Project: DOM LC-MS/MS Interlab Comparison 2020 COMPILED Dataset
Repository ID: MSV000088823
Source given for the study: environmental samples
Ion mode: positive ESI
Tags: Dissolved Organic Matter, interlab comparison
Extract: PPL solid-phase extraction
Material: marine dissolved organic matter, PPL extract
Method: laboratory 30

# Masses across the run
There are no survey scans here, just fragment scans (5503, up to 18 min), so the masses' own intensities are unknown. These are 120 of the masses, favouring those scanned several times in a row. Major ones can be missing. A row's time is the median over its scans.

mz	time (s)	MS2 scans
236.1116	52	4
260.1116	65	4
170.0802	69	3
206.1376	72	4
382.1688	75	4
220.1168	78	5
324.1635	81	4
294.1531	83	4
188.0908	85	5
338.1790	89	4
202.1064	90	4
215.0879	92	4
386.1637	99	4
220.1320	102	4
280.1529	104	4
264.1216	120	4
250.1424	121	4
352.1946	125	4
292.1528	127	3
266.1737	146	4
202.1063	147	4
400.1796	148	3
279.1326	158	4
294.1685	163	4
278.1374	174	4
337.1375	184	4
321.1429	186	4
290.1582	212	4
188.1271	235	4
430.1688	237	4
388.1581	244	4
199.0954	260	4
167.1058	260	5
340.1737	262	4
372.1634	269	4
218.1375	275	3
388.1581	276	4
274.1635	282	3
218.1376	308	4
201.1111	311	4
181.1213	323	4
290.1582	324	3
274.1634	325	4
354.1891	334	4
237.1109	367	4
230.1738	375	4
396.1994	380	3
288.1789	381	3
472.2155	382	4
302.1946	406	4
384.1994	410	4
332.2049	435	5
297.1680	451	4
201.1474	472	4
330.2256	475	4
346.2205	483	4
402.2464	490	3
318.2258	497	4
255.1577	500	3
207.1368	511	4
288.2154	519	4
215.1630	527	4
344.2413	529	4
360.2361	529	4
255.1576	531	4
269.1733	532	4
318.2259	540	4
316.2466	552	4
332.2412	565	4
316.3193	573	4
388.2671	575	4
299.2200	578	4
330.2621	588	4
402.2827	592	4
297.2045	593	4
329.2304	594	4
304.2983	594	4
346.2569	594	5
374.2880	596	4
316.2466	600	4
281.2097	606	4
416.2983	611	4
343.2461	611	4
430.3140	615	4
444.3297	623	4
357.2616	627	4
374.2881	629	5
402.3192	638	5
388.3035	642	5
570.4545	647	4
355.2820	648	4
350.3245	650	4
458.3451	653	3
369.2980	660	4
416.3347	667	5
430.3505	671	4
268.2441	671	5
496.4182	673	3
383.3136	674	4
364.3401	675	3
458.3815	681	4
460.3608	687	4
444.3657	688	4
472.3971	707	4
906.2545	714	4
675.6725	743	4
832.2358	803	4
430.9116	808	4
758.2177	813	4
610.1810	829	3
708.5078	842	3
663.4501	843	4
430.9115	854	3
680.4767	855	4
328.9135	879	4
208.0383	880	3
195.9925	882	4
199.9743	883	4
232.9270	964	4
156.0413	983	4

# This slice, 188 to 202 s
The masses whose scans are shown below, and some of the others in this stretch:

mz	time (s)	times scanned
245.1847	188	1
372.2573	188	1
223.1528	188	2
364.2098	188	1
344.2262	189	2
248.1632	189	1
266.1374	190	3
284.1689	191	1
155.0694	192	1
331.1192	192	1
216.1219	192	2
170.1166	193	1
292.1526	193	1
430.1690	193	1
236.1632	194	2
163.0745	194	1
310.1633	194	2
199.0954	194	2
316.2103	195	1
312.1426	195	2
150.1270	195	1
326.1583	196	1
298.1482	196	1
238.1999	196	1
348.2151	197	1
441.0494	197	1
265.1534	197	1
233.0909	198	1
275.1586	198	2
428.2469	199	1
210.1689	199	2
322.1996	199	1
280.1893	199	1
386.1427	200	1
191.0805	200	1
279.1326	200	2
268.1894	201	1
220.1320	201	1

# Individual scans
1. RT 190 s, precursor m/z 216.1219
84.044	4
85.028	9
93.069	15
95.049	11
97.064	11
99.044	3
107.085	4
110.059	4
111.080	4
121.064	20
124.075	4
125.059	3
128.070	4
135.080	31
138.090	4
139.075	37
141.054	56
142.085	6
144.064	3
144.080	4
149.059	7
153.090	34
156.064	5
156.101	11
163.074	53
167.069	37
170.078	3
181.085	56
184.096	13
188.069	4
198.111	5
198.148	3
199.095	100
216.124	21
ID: Composition C10H18NO4+; not identified further.

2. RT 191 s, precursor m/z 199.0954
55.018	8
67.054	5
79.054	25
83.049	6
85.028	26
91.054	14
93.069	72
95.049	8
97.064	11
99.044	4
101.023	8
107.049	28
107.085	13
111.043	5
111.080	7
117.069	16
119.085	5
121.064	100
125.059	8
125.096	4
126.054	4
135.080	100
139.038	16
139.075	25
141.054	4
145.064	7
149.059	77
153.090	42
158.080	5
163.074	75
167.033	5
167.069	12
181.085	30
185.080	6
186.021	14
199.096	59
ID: Composition C10H15O4+; not identified further.

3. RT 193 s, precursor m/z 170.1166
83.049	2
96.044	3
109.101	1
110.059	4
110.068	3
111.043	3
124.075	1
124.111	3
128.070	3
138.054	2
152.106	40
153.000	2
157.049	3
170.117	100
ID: Composition C9H16NO2+; not identified further.

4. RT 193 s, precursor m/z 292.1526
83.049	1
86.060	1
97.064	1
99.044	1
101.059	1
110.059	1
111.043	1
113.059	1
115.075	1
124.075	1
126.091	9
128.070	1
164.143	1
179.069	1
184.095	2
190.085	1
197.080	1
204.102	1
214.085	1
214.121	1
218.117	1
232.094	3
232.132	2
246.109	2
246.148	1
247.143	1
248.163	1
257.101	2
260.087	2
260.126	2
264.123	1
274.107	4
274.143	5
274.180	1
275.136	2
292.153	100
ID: Composition C16H22NO4+; not identified further.

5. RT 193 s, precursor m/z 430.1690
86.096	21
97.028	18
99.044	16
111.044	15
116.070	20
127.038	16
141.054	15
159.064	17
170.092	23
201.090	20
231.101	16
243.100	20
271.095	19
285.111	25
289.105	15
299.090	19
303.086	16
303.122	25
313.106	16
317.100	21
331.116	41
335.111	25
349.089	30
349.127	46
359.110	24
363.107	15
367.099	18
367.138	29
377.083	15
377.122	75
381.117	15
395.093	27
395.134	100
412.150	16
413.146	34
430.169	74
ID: Composition C19H28NO10+; not identified further.

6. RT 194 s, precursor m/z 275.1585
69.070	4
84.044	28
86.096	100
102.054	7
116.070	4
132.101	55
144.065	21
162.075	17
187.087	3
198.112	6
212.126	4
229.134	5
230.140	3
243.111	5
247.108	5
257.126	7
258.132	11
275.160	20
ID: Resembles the [M+H]+ spectrum of gamma-Glutamylleucine (CC(C)CC(NC(=O)CCC(N)C(=O)O)C(=O)O, m/z 261.1445); the precursor differs by +CH2. That gives C12H22N2O5 ([M+H]+). Probably one more CH2 (methylated form or homolog); the site is not known. Treat the relationship as a lead only.

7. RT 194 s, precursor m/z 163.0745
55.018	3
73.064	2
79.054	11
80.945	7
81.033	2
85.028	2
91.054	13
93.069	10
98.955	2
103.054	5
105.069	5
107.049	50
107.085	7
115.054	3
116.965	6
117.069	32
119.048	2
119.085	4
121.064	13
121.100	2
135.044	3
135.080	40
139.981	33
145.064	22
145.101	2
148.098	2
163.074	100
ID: Composition C10H11O2+; not identified further.

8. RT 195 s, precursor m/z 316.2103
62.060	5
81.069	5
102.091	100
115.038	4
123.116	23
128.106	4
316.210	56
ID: Ion C16H30NO5+, likely [M+H]+ of C16H29NO5; structure open.
Ranked candidates for C16H29NO5 [M+H]+:
- 10% COC(=O)CCC(=O)OCCN1C(C)(C)CC(O)CC1(C)C
- 3% CC1(C)CC(OC(=O)CCCC(=O)O)CC(C)(C)N1CCO (in silico)
- 3% COC(=O)CCC(=O)OC1CC(C)(C)N(CCO)C(C)(C)C1 (in silico)
- 84% not listed

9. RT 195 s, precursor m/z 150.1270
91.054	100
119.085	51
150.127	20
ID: Composition C10H16N+; not identified further. Likely class: Benzene and substituted derivatives.

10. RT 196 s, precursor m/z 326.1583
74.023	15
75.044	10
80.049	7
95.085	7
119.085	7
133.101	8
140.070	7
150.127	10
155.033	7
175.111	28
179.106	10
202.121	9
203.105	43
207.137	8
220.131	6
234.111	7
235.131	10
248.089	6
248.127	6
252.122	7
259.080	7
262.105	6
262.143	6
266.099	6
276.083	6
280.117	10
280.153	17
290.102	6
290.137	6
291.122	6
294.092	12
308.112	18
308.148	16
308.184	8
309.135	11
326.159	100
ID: Mass differences fit H2O to 308.148, CH2O2 to 280.153, C2H6O to 280.117, C6H8O6 to 150.127. Ion C16H24NO6+, likely [M+H]+ of C16H23NO6; structure open. Likely class: Carboxylic acids and derivatives. A better scan would help confirm this.

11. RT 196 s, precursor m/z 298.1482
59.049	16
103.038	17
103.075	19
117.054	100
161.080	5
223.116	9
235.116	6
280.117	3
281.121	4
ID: Tentatively COC(=O)COCCOCCOCCOCC(=O)O (C11H20O8, [M+NH4]+).
Ranked candidates for C11H20O8 [M+NH4]+:
- 56% COC(=O)COCCOCCOCCOCC(=O)O
- 44% not listed

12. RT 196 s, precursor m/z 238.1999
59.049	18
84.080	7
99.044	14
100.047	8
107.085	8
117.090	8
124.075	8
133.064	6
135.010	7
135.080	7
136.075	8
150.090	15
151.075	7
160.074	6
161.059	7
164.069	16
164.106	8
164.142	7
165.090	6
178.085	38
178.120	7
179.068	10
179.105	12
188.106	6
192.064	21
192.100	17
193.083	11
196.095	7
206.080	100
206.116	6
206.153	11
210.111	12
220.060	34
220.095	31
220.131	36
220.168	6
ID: Not annotated.

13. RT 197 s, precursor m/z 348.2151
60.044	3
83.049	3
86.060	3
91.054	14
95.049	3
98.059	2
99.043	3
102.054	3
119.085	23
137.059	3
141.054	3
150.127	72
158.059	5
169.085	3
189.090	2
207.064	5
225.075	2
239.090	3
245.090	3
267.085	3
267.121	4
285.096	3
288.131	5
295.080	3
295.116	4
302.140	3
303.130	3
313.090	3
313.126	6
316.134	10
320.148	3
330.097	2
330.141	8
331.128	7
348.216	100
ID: Tentative composition C20H30NO4+.

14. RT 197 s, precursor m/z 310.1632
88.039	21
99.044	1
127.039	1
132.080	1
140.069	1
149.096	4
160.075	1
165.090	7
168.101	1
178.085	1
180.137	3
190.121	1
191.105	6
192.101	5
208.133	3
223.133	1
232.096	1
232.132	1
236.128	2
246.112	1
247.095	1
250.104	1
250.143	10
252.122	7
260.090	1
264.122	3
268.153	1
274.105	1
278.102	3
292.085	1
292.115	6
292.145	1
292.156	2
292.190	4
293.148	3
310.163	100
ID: Composition C16H24NO5+; not identified further.

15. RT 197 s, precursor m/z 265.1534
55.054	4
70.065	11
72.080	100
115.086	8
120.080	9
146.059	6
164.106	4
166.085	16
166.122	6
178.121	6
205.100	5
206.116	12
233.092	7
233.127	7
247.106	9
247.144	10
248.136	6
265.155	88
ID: Mass differences fit H2O to 247.144. Fragments with one fitting formula: 166.085 C9H12NO2+, 120.080 C8H10N+, 115.086 C5H11N2O+, 72.080 C4H10N+, 70.065 C4H8N+. Ranked ion formulas (unconfirmed): C14H21N2O3+ 0.88. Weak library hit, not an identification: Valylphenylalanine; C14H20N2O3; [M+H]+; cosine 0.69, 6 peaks. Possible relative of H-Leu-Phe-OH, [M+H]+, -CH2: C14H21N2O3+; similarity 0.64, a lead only.

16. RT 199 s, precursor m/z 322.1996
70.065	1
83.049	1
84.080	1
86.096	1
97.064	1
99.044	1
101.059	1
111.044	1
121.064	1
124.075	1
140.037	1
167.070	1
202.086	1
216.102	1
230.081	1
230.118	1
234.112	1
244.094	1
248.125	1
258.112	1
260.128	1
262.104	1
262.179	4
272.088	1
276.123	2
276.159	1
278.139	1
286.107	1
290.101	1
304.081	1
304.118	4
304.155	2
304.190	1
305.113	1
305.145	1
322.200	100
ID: Mass differences fit C2H4O2 to 262.179. Tentative composition C18H28NO4+. A better scan would help confirm this.

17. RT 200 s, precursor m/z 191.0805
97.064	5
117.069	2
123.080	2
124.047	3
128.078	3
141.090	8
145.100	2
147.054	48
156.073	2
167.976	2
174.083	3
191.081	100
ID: Tentatively 3-(2-Hydroxyethyl)quinazolin-4(3H)-one, O=c1c2ccccc2ncn1CCO (C10H10N2O2, [M+H]+).
Ranked candidates for C10H10N2O2 [M+H]+:
- 53% 3-(2-Hydroxyethyl)quinazolin-4(3H)-one, O=c1c2ccccc2ncn1CCO
- 47% not listed

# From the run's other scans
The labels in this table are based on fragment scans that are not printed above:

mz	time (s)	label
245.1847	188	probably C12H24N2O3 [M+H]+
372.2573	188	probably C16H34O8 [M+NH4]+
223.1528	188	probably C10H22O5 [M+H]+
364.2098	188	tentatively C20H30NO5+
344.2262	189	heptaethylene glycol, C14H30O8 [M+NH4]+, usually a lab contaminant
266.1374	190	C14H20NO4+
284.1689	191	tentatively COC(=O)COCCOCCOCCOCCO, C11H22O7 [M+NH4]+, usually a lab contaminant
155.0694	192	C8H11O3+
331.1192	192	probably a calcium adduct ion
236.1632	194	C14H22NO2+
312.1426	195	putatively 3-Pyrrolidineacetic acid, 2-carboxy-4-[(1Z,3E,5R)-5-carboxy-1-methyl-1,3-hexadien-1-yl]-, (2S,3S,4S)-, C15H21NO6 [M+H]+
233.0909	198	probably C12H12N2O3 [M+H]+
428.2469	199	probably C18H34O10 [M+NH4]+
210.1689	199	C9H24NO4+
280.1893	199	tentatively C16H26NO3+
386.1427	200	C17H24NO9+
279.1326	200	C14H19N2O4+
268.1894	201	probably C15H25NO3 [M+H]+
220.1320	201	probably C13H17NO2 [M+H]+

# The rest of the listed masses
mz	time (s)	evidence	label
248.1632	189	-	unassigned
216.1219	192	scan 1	C10H18NO4+
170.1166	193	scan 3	C9H16NO2+
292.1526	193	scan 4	C16H22NO4+
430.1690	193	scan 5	C19H28NO10+
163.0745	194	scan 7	C10H11O2+
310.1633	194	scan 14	C16H24NO5+
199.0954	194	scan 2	C10H15O4+
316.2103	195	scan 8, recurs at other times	probably C16H29NO5 [M+H]+ (perhaps background, or a peak's tail)
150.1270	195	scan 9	C10H16N+
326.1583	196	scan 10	probably C16H23NO6 [M+H]+
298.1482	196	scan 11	tentatively COC(=O)COCCOCCOCCOCC(=O)O, C11H20O8 [M+NH4]+, usually a lab contaminant
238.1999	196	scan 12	unassigned
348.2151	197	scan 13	tentatively C20H30NO4+
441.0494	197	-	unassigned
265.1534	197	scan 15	unassigned
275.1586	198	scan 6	probably C12H22N2O5 [M+H]+
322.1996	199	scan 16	tentatively C18H28NO4+
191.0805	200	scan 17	tentatively 3-(2-Hydroxyethyl)quinazolin-4(3H)-one, C10H10N2O2 [M+H]+